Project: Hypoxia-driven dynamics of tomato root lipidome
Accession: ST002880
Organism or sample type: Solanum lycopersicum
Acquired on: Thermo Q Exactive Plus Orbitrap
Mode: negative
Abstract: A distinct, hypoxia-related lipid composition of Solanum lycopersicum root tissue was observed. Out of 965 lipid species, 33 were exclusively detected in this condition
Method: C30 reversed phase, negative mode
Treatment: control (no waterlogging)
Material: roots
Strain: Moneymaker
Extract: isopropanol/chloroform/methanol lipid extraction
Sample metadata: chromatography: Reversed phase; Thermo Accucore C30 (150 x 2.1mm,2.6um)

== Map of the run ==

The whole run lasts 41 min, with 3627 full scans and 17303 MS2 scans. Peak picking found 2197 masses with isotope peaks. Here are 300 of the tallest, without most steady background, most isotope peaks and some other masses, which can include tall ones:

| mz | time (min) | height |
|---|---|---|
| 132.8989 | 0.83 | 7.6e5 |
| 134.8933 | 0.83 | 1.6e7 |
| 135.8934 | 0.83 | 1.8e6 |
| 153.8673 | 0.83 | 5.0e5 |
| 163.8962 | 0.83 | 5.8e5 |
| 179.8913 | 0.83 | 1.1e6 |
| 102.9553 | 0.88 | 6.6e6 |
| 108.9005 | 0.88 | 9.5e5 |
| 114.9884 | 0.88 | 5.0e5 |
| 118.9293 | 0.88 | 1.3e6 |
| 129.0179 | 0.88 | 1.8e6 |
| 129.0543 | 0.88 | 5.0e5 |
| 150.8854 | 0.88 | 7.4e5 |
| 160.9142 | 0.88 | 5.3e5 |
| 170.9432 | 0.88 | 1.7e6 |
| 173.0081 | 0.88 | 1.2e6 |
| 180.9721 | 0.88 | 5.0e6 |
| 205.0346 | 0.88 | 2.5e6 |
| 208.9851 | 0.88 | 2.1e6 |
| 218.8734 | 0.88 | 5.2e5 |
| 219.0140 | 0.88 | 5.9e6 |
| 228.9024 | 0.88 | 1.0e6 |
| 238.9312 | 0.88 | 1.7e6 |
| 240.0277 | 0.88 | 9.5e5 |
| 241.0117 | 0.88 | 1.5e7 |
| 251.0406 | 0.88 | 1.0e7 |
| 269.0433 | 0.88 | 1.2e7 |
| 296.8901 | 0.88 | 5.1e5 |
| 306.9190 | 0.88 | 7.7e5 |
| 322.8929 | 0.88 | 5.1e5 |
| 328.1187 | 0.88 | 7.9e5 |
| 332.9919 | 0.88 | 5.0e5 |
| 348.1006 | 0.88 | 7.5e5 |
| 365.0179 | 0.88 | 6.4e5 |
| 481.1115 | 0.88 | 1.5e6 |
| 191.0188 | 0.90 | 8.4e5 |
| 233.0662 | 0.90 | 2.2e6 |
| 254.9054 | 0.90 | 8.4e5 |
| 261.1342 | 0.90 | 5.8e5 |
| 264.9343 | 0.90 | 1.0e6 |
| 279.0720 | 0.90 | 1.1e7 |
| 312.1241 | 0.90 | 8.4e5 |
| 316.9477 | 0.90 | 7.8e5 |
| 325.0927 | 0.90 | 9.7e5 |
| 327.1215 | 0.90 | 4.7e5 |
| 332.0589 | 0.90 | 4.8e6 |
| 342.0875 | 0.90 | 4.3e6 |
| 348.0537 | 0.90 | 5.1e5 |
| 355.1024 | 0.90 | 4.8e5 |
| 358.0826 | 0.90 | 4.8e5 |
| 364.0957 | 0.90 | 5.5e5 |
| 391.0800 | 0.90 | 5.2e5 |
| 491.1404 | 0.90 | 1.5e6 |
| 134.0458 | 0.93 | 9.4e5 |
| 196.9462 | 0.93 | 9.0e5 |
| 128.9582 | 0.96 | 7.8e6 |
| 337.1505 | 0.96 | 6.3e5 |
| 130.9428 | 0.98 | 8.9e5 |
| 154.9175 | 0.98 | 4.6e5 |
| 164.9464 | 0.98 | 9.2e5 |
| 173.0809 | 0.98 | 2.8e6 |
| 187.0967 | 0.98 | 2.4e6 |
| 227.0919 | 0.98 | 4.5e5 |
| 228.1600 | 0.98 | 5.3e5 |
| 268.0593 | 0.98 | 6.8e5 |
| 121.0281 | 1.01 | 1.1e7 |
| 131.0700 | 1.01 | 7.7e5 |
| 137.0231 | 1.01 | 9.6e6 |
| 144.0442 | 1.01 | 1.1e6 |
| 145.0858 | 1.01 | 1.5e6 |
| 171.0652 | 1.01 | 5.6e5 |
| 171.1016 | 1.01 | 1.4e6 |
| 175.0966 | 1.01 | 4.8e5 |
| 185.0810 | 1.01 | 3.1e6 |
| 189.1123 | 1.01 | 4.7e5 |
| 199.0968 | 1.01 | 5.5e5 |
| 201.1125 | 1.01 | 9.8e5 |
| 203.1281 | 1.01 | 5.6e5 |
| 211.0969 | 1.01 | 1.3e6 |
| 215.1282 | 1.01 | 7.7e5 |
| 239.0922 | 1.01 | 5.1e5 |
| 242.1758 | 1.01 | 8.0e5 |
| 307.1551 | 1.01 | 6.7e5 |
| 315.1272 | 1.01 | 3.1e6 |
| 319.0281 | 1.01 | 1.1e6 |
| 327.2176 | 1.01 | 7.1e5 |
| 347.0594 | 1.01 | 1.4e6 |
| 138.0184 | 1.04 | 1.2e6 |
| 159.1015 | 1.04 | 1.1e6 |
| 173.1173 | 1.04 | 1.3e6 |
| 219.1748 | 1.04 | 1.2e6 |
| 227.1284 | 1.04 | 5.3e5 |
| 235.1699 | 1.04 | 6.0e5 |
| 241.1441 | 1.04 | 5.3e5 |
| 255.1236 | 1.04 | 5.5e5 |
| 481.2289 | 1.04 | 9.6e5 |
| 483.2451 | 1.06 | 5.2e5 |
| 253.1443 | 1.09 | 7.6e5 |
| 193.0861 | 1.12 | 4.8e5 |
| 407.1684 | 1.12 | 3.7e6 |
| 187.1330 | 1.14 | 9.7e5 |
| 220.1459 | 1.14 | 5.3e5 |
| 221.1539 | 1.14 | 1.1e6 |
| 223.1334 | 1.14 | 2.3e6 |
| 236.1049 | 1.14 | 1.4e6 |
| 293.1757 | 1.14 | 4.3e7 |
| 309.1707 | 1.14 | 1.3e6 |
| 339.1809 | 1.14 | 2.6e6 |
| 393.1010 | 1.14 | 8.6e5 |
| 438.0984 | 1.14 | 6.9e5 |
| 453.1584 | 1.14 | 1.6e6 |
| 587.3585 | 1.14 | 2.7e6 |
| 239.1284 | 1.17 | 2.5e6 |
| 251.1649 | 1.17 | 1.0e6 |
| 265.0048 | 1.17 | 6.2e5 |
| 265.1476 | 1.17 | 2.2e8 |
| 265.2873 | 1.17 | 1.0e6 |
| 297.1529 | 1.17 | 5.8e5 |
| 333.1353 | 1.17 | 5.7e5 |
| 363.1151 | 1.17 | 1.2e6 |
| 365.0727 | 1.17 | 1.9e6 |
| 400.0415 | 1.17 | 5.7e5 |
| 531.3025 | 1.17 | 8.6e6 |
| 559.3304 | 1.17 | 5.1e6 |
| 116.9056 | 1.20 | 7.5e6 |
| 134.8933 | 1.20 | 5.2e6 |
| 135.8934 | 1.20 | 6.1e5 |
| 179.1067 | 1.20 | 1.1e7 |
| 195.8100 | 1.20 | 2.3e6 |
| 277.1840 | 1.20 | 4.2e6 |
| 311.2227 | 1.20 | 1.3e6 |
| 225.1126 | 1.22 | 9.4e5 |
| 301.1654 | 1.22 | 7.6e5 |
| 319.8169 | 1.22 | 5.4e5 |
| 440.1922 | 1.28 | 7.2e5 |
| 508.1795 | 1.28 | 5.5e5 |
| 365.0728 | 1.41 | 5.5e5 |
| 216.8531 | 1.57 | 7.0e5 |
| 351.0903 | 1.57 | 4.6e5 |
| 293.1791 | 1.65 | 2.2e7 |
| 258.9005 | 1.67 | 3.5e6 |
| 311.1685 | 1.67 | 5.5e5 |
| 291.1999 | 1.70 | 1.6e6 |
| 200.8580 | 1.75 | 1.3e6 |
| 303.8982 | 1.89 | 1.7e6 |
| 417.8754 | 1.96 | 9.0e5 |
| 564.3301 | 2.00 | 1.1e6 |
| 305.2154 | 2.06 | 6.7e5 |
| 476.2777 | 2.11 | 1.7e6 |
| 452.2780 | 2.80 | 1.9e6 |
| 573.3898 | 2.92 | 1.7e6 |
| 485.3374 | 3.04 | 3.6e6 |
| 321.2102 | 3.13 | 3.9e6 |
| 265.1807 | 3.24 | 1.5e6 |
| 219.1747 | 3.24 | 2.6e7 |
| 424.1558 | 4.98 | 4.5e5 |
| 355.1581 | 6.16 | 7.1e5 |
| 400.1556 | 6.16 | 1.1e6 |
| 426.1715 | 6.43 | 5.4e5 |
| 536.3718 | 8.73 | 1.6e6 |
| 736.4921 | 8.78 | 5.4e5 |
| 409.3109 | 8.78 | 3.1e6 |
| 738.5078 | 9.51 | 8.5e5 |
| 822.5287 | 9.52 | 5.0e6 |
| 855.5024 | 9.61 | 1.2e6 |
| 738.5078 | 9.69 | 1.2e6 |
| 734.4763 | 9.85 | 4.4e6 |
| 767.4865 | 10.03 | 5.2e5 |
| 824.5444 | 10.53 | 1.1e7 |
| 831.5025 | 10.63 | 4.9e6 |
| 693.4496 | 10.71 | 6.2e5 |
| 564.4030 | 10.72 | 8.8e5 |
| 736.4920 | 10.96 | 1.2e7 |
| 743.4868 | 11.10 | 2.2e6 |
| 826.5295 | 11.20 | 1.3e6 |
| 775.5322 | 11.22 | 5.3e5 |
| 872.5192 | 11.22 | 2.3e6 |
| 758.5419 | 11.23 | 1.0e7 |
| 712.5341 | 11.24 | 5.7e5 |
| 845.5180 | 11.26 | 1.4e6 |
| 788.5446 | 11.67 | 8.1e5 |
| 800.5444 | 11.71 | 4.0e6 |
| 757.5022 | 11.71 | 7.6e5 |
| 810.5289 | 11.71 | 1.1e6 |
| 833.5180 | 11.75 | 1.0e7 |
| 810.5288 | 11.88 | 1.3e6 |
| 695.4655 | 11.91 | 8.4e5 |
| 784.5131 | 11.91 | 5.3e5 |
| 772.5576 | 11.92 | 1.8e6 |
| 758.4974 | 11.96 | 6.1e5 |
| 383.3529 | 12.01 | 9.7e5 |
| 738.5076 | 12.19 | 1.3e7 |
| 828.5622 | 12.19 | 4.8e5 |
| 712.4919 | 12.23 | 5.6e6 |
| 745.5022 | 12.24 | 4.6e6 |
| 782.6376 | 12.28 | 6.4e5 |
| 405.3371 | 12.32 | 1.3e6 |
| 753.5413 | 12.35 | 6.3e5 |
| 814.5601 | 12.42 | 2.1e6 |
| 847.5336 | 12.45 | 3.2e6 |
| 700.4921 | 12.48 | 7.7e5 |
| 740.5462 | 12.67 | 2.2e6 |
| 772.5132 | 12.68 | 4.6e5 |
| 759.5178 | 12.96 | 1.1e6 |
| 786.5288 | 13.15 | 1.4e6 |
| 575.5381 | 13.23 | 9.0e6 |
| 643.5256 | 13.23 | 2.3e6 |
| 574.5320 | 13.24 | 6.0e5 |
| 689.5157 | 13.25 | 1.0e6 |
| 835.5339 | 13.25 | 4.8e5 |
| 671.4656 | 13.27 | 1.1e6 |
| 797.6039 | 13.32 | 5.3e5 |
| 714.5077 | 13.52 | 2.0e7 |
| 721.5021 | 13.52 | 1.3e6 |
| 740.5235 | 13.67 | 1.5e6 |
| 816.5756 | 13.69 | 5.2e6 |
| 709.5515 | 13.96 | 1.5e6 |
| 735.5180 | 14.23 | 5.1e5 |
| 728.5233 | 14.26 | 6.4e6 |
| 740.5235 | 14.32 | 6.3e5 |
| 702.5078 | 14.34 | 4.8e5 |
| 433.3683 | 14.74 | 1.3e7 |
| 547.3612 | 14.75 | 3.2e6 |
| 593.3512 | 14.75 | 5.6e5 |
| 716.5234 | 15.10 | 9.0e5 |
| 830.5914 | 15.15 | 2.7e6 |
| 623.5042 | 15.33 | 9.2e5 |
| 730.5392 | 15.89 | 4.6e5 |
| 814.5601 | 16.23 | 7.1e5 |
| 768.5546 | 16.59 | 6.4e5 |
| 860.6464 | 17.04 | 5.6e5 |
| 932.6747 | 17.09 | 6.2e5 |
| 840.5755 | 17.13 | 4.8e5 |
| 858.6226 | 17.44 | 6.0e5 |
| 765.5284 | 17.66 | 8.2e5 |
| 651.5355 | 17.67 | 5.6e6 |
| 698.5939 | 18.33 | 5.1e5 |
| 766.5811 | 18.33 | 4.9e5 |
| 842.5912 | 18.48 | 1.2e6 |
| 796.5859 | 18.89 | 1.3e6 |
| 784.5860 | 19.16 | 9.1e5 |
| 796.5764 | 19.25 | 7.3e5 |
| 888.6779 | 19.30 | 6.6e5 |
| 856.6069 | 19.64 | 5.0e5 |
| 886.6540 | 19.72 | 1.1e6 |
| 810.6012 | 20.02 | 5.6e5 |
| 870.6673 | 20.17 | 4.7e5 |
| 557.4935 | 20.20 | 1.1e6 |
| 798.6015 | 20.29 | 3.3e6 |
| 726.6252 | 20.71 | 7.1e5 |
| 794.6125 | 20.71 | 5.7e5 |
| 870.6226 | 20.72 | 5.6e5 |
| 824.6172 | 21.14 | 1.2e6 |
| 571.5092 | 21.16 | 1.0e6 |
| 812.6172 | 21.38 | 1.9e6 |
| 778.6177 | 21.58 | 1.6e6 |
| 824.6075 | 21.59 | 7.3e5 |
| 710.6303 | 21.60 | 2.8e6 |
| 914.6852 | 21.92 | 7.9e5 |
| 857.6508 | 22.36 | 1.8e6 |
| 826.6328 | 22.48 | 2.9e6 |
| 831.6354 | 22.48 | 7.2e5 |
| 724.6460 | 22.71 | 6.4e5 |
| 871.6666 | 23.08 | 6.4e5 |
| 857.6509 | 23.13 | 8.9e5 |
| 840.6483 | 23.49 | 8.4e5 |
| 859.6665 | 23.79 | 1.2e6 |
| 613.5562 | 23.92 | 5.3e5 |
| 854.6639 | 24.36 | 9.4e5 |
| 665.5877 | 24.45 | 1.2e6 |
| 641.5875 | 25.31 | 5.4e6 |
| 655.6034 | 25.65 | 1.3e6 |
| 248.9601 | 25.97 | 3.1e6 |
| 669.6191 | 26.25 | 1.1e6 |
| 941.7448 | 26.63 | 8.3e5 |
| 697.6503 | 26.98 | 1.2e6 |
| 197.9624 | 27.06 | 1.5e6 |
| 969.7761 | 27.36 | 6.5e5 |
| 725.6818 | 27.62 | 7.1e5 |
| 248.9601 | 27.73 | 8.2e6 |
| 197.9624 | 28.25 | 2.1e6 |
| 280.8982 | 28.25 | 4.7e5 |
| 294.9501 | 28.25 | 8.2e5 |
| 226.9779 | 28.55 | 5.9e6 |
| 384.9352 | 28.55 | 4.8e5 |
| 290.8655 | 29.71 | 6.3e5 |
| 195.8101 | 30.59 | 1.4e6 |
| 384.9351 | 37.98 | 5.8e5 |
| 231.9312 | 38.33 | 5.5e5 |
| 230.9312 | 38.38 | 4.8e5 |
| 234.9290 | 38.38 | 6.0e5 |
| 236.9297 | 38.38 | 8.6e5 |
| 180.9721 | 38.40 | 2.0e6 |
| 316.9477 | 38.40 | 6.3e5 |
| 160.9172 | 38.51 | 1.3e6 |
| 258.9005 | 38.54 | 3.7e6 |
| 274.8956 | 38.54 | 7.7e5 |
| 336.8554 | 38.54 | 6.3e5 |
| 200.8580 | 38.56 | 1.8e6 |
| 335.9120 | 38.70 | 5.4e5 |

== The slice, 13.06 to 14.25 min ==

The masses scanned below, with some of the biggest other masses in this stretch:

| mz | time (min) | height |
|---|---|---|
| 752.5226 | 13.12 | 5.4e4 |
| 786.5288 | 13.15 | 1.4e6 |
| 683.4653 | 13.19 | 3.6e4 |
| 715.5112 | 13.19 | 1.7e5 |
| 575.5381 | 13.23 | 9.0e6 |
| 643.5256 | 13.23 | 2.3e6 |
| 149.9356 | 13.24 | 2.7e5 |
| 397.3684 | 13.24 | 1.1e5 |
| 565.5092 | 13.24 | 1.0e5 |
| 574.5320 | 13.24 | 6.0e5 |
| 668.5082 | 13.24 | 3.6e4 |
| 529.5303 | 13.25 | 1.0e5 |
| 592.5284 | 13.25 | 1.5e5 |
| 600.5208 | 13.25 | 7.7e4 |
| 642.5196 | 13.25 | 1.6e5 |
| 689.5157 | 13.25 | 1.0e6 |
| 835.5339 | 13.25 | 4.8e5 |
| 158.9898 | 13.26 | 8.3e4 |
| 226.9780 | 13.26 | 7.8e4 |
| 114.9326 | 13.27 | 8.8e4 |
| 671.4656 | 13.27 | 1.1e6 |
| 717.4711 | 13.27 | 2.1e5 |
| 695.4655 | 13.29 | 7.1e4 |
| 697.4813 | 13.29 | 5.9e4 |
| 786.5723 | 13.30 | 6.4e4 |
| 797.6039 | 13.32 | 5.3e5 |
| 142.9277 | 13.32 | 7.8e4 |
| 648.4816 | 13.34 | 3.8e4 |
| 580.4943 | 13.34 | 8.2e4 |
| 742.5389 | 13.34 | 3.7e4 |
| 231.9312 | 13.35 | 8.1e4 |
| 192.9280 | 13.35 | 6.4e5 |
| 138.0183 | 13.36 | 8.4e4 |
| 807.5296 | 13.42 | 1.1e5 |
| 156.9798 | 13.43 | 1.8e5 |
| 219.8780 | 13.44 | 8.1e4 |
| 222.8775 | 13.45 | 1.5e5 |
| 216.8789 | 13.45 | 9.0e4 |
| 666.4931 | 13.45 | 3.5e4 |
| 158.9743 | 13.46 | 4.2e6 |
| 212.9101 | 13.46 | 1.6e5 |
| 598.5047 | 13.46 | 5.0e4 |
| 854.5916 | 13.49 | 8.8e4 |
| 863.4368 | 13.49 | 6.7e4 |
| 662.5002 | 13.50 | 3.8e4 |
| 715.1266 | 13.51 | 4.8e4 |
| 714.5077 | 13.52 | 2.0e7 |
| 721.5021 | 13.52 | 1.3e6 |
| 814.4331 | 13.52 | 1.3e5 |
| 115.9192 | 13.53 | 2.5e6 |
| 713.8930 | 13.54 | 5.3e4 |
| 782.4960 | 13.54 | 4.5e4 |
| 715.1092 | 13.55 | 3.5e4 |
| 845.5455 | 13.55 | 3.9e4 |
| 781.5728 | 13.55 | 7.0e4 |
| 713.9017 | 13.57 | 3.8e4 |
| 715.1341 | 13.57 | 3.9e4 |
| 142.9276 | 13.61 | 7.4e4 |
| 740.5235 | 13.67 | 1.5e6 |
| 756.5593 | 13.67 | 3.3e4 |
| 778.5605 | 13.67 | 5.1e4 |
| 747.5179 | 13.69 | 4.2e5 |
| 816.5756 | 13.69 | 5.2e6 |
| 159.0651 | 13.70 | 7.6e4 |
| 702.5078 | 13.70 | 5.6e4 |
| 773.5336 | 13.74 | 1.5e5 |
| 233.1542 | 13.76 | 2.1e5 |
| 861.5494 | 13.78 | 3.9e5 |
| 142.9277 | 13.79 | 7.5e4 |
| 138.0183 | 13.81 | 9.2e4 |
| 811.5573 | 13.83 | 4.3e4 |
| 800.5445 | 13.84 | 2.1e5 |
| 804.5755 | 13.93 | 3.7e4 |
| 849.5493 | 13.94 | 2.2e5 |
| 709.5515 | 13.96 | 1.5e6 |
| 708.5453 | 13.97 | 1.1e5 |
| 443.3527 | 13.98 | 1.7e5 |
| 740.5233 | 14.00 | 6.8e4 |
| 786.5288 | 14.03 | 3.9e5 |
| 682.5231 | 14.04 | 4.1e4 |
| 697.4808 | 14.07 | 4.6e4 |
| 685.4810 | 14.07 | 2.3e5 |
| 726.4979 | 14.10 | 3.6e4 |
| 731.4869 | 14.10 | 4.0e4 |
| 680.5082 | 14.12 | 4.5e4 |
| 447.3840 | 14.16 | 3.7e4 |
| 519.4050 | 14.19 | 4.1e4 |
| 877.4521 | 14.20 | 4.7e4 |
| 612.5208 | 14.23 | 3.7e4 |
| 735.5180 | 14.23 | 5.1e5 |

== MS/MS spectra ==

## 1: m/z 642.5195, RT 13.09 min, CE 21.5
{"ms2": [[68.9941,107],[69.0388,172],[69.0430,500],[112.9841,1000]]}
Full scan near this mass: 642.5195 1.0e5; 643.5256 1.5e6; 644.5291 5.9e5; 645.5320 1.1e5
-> Reads as inorganic or metal-containing ion. This scan alone may not settle the call.

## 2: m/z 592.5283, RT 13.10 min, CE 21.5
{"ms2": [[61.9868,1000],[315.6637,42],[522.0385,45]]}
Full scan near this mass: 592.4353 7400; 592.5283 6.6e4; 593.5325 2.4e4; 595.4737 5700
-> Reads as inorganic or metal-containing ion.

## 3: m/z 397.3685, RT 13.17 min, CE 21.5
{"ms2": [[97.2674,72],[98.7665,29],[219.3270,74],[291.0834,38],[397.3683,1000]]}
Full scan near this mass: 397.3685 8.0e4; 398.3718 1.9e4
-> Tentative composition C25H49O3-. This scan alone may not settle the call.

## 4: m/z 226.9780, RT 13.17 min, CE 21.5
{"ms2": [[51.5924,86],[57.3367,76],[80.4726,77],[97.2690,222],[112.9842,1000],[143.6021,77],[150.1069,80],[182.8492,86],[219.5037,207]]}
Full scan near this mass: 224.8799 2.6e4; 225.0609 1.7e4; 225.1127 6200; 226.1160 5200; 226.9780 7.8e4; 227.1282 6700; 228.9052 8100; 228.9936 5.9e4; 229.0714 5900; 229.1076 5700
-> Reads as inorganic or metal-containing ion. This scan alone may not settle the call.

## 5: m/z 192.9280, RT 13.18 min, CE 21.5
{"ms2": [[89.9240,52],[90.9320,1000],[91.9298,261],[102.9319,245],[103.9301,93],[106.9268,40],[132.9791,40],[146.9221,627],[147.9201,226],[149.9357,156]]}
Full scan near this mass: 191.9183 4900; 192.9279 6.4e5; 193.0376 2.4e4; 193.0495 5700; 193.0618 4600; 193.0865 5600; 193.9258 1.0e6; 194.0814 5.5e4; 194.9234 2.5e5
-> Reads as inorganic or metal-containing ion.

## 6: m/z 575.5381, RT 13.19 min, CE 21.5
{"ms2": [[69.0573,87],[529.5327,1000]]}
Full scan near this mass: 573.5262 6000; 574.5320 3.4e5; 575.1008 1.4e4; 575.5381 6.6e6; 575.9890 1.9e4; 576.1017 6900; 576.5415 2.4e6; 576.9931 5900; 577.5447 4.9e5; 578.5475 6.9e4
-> Reads as inorganic or metal-containing ion. This scan alone may not settle the call.

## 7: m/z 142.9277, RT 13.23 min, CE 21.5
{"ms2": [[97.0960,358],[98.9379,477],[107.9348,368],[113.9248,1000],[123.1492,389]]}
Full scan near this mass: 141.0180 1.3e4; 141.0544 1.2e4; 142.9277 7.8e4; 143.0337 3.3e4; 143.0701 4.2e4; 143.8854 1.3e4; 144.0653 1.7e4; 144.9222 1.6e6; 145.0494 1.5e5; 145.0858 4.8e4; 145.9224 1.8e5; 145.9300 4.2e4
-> Reads as inorganic or metal-containing ion.

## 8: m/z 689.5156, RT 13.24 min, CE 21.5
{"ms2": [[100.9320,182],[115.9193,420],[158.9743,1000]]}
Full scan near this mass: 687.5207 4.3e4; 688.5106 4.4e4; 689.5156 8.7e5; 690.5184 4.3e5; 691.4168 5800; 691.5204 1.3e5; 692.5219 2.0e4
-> Reads as inorganic or metal-containing ion.

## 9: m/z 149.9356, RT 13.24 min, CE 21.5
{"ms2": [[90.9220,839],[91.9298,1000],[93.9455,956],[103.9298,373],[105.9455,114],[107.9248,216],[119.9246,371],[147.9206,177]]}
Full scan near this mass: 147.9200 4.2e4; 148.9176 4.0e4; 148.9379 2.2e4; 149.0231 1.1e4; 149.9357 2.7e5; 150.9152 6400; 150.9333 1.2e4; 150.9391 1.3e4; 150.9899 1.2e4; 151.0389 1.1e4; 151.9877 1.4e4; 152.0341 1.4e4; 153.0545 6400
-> Reads as inorganic or metal-containing ion.

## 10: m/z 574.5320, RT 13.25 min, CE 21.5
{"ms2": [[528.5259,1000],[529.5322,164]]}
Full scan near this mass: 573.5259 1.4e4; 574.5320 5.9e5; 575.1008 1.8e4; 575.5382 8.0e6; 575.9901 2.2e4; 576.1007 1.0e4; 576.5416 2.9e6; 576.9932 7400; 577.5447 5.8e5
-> Reads as inorganic or metal-containing ion. This scan alone may not settle the call.

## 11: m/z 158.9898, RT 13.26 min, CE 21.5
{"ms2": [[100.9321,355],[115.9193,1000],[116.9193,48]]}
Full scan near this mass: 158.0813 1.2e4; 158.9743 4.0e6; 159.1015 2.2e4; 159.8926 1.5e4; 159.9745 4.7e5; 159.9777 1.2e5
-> Reads as inorganic or metal-containing ion. The spectrum may be mixed.

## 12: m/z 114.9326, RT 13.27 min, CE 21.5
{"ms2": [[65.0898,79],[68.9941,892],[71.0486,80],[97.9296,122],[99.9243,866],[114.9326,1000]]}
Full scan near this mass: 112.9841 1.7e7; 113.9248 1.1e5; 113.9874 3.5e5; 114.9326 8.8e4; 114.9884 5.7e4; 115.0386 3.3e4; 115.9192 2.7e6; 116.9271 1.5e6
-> Reads as inorganic or metal-containing ion. This scan alone may not settle the call. The spectrum may be mixed.

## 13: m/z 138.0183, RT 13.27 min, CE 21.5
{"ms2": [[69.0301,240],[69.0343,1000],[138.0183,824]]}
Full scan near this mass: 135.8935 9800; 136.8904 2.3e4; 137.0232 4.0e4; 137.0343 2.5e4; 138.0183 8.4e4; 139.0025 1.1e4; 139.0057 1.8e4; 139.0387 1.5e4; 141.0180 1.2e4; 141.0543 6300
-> Reads as inorganic or metal-containing ion. This scan alone may not settle the call.

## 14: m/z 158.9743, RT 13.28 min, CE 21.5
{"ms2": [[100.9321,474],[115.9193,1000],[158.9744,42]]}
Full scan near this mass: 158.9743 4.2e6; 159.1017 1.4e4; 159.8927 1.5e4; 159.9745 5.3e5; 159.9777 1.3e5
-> Reads as inorganic or metal-containing ion.

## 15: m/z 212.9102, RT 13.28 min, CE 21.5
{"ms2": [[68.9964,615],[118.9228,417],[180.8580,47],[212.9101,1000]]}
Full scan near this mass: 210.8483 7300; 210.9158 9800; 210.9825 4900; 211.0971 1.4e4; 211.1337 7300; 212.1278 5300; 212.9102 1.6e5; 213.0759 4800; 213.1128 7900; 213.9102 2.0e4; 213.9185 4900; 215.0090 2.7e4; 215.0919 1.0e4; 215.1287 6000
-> Reads as inorganic or metal-containing ion. This scan alone may not settle the call.

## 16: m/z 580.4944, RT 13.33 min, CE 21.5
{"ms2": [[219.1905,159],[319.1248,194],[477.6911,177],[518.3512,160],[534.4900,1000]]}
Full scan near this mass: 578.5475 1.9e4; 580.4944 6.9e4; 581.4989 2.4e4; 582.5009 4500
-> Tentative composition C35H66NO5-.
Assigned peaks: 534.4900 C34H64NO3- (CH2O2 lost)

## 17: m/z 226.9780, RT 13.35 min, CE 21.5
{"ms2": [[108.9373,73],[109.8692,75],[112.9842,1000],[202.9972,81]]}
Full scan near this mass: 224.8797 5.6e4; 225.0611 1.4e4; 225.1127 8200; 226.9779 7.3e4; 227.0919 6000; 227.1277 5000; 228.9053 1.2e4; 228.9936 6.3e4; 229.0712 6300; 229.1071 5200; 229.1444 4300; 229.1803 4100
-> Reads as inorganic or metal-containing ion.

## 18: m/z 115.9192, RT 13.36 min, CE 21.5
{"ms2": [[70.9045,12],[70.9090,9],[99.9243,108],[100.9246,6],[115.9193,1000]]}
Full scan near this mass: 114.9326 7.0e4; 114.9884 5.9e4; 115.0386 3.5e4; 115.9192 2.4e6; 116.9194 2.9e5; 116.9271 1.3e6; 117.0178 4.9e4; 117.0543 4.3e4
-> Reads as inorganic or metal-containing ion. This scan alone may not settle the call.

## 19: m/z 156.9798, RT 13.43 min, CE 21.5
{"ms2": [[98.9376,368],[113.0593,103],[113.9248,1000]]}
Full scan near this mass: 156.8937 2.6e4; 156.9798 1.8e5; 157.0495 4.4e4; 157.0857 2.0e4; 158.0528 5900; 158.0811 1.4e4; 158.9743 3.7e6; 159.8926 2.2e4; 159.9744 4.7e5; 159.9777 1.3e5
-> Reads as inorganic or metal-containing ion.

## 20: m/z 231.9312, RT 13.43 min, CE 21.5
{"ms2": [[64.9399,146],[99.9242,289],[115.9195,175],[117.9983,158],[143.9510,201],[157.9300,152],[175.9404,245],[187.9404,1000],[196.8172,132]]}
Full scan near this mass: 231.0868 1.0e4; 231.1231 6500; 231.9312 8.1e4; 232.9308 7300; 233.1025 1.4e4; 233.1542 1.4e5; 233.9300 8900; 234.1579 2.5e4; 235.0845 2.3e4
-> Reads as inorganic or metal-containing ion.

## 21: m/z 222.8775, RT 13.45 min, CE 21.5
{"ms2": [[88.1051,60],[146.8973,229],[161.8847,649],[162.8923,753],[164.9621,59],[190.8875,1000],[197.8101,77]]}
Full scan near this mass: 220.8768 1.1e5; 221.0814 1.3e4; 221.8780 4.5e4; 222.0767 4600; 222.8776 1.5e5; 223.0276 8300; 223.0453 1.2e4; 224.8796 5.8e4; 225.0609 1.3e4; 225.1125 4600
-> Reads as inorganic or metal-containing ion.

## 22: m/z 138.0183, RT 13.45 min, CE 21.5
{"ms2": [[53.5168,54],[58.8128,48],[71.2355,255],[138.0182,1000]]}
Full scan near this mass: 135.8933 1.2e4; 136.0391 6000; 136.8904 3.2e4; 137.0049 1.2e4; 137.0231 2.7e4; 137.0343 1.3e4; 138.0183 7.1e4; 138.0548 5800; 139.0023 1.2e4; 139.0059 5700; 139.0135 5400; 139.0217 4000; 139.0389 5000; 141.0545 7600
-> Reads as inorganic or metal-containing ion. This scan alone may not settle the call.

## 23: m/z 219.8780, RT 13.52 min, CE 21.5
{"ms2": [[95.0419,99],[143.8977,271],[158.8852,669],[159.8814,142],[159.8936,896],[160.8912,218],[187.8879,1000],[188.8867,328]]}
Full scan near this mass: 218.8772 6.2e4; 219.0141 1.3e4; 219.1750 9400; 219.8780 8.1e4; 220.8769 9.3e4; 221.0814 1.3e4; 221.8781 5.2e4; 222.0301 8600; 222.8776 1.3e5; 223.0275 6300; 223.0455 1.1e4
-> Reads as inorganic or metal-containing ion.

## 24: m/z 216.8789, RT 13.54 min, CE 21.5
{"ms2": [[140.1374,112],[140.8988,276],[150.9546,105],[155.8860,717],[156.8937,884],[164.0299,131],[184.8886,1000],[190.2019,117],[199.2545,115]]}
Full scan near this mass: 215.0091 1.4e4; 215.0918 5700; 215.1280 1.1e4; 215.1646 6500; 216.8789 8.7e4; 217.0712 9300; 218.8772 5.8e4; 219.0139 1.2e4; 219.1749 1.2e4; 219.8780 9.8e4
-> Reads as inorganic or metal-containing ion.

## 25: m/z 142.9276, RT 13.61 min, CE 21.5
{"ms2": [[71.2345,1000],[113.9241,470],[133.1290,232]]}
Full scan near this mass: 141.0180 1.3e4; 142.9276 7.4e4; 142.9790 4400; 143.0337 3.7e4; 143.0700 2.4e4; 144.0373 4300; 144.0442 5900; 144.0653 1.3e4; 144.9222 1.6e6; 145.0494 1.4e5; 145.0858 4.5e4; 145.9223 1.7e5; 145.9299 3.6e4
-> Reads as inorganic or metal-containing ion. This scan alone may not settle the call.

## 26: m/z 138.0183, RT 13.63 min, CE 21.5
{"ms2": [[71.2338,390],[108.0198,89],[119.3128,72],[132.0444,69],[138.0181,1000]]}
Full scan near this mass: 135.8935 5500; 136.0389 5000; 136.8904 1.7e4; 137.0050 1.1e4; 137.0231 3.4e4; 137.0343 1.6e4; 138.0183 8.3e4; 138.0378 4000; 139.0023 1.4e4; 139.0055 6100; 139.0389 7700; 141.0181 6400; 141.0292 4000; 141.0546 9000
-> Reads as inorganic or metal-containing ion. This scan alone may not settle the call.

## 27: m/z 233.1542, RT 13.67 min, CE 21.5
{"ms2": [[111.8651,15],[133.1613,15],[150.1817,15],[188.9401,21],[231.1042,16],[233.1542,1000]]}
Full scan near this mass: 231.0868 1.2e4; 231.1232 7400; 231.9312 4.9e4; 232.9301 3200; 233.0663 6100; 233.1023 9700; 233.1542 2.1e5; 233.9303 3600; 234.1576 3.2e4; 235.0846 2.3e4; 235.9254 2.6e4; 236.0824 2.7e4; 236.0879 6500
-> Tentative composition C15H21O2-. This scan alone may not settle the call.

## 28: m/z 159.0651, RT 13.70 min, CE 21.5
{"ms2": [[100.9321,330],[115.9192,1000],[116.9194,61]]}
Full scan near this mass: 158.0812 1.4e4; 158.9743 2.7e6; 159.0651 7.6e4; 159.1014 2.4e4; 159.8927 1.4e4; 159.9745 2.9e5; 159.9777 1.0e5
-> Reads as inorganic or metal-containing ion. The spectrum may be mixed.

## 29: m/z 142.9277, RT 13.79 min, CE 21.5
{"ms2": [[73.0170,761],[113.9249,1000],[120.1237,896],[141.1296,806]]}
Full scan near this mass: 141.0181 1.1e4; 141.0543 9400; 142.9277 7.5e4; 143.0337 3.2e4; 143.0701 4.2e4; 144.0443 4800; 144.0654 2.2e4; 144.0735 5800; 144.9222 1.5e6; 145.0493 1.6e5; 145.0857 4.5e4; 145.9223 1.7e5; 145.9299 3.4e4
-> Reads as inorganic or metal-containing ion. This scan alone may not settle the call.

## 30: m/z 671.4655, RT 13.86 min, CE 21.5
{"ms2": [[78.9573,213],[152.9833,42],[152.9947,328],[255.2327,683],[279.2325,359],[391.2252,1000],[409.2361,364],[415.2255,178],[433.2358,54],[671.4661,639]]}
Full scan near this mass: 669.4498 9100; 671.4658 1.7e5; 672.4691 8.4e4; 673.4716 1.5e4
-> The fragments point to phosphatidic acid: PA 16:0_18:2, C37H69O8P, [M-H]-.
Assigned peaks: 152.9947 C3H6O5P- | 255.2327 C16H31O2- | 279.2325 C18H31O2- | 391.2252 C19H36O6P- | 409.2361 C19H38O7P- | 415.2255 C21H36O6P- | 433.2358 C21H38O7P- | 671.4661 C37H68O8P- (precursor)

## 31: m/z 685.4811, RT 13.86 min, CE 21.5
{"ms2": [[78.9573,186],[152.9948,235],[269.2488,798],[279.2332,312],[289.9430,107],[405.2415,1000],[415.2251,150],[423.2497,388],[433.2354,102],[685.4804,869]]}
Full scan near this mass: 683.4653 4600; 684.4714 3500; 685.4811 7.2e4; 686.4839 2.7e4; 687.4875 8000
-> The fragments point to phosphatidic acid: PA 17:0_18:2, C38H71O8P, [M-H]-. Double-bond positions are not determined.
Assigned peaks: 152.9948 C3H6O5P- | 269.2488 C17H33O2- | 279.2332 C18H31O2- | 405.2415 C20H38O6P- | 415.2251 C21H36O6P- | 433.2354 C21H38O7P- | 685.4804 C38H70O8P- (precursor)

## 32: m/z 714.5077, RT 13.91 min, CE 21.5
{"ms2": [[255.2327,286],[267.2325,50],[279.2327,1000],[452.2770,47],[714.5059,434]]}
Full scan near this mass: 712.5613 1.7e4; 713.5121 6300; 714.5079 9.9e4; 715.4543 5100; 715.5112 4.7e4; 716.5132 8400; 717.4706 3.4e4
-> Likely formula C39H74NO8P ([M-H]-, ion C39H73NO8P-). Class: Glycerophospholipids.
Assigned peaks: 255.2327 C16H31O2- | 267.2325 C17H31O2- | 279.2327 C18H31O2- | 452.2770 C21H43NO7P- | 714.5059 C39H73NO8P- (precursor)

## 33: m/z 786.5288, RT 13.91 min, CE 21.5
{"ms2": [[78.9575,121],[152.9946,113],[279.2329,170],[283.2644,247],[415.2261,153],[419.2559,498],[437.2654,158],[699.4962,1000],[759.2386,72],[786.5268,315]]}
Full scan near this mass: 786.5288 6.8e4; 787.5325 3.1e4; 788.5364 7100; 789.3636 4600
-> Fragments are those of a phosphatidylserine. Mass fits PS 18:0_18:2, C42H78NO10P, as [M-H]-. Double-bond positions are not determined.
Assigned peaks: 279.2329 C18H31O2- | 283.2644 C18H35O2- | 419.2559 C21H40O6P- | 699.4962 C39H72O8P- (C3H5NO2 lost) | 786.5268 C42H77NO10P- (precursor)

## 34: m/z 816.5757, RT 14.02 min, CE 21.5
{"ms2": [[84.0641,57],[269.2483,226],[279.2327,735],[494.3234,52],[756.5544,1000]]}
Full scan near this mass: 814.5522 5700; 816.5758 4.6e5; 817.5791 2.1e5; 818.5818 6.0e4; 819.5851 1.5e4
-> [M+HCOO]- of PC 17:0_18:2, C43H82NO8P (rule-based lipid annotation). Double-bond positions are not determined.
Assigned peaks: 269.2483 C17H33O2- | 279.2327 C18H31O2- | 494.3234 C24H49NO7P- | 756.5544 C42H79NO8P- (C2H4O2 lost)

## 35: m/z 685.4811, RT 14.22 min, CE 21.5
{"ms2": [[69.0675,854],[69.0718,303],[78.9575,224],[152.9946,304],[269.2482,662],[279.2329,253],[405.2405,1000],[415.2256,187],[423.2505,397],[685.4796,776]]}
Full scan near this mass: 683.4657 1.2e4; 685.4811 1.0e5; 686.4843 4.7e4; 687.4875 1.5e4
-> PA 17:0_18:2, C38H71O8P, [M-H]-; phosphatidic acid by its class-specific fragments. Chain lengths come from the fragments; sn-positions and double-bond positions are open.
Assigned peaks: 69.0718 C5H9- | 269.2482 C17H33O2- | 279.2329 C18H31O2- | 405.2405 C20H38O6P- | 415.2256 C21H36O6P- | 423.2505 C20H40O7P- | 685.4796 C38H70O8P- (precursor)

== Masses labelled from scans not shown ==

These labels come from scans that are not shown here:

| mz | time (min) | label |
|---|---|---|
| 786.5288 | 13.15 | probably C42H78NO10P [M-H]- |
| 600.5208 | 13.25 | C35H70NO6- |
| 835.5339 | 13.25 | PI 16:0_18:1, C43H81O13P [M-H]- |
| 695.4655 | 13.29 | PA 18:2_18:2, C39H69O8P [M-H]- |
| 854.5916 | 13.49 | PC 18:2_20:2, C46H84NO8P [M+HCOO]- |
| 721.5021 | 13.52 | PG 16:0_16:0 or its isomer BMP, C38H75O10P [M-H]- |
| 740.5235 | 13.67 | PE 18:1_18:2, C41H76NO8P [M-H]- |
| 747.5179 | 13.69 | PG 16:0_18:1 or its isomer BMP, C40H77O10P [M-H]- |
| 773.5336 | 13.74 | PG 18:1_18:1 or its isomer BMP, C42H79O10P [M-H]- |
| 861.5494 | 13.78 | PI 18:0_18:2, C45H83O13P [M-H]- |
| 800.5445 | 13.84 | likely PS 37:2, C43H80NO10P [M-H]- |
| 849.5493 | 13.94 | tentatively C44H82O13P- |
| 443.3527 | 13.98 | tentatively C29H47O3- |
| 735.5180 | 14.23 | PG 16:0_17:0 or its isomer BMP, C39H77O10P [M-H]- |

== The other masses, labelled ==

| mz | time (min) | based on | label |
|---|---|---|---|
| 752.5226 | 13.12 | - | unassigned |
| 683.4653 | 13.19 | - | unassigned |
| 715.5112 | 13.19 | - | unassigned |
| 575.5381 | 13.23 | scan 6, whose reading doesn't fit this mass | unassigned |
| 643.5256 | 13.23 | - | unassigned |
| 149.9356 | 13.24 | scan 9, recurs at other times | probably an inorganic or metal-containing ion (perhaps background, or a peak's tail) |
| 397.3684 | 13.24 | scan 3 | tentatively C25H49O3- |
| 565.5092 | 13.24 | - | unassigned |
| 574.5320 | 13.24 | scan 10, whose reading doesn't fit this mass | unassigned |
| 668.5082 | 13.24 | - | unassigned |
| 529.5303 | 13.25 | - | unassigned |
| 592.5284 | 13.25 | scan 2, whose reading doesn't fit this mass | unassigned |
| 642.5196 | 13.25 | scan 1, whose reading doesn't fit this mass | unassigned |
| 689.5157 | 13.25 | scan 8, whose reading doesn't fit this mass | unassigned |
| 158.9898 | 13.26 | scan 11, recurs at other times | probably an inorganic or metal-containing ion (perhaps background, or a peak's tail) |
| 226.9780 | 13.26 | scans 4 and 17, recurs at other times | probably an inorganic or metal-containing ion (perhaps background, or a peak's tail) |
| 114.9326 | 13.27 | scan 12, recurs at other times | probably an inorganic or metal-containing ion (perhaps background, or a peak's tail) |
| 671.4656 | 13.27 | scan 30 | PA 16:0_18:2, C37H69O8P [M-H]- |
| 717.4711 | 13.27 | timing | probably [M+HCOO]- of the molecule that gives 671.4656 (PA 16:0_18:2) |
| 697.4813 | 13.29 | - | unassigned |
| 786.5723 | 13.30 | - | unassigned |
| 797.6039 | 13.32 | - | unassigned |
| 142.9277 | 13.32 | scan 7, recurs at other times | probably an inorganic or metal-containing ion (perhaps background, or a peak's tail) |
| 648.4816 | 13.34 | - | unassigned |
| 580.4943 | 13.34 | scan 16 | tentatively C35H66NO5- |
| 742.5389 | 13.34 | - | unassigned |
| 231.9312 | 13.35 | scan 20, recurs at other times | probably an inorganic or metal-containing ion (perhaps background, or a peak's tail) |
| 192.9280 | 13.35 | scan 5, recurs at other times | probably an inorganic or metal-containing ion (perhaps background, or a peak's tail) |
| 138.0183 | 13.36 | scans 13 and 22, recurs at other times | probably an inorganic or metal-containing ion (perhaps background, or a peak's tail) |
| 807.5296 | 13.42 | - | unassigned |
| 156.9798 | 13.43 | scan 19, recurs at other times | probably an inorganic or metal-containing ion (perhaps background, or a peak's tail) |
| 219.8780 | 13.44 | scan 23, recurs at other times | probably an inorganic or metal-containing ion (perhaps background, or a peak's tail) |
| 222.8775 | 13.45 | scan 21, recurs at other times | probably an inorganic or metal-containing ion (perhaps background, or a peak's tail) |
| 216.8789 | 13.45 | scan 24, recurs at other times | probably an inorganic or metal-containing ion (perhaps background, or a peak's tail) |
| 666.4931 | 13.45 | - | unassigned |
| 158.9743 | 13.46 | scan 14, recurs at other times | probably an inorganic or metal-containing ion (perhaps background, or a peak's tail) |
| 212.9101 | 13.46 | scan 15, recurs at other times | probably an inorganic or metal-containing ion (perhaps background, or a peak's tail) |
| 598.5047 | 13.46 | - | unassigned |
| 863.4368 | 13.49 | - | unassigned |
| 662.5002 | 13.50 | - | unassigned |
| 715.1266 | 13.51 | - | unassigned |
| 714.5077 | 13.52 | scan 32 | probably C39H74NO8P [M-H]- |
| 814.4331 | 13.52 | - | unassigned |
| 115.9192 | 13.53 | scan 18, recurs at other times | probably an inorganic or metal-containing ion (perhaps background, or a peak's tail) |
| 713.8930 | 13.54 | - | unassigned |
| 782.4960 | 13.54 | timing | probably [M-H+HCOONa]- of the molecule that gives 714.5077 (C39H74NO8P) |
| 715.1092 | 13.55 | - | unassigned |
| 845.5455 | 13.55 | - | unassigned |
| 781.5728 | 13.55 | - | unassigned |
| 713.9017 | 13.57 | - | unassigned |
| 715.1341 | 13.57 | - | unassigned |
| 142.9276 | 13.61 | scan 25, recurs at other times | probably an inorganic or metal-containing ion (perhaps background, or a peak's tail) |
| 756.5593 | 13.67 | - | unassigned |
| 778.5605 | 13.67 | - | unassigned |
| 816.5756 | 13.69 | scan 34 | PC 17:0_18:2, C43H82NO8P [M+HCOO]- |
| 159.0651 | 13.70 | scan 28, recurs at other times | probably an inorganic or metal-containing ion (perhaps background, or a peak's tail) |
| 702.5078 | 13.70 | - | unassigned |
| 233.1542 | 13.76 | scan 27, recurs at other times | tentatively C15H21O2- (perhaps background, or a peak's tail) |
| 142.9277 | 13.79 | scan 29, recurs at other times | probably an inorganic or metal-containing ion (perhaps background, or a peak's tail) |
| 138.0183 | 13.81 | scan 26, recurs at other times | probably an inorganic or metal-containing ion (perhaps background, or a peak's tail) |
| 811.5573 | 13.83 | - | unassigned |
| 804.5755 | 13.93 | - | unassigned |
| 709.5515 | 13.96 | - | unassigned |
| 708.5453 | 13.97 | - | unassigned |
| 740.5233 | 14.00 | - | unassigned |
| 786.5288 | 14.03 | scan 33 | PS 18:0_18:2, C42H78NO10P [M-H]- |
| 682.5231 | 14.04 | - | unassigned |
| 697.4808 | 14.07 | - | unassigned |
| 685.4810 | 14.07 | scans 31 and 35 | PA 17:0_18:2, C38H71O8P [M-H]- |
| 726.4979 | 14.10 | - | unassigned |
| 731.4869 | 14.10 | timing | probably [M+HCOO]- of the molecule that gives 685.4810 (PA 17:0_18:2) |
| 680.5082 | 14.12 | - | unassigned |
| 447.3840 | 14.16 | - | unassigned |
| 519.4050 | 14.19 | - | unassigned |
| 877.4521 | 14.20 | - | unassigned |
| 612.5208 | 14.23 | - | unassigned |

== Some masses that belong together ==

- At 13.27 min, 2 masses probably come from one molecule, PA 16:0_18:2 (C37H69O8P): 671.4656 [M-H]- and 717.4711 [M+HCOO]-.
- At 13.52 min, 2 masses probably come from one molecule, C39H74NO8P: 714.5077 [M-H]- and 782.4960 [M-H+HCOONa]-.
- At 14.07 min, 2 masses probably come from one molecule, PA 17:0_18:2 (C38H71O8P): 685.4810 [M-H]- and 731.4869 [M+HCOO]-.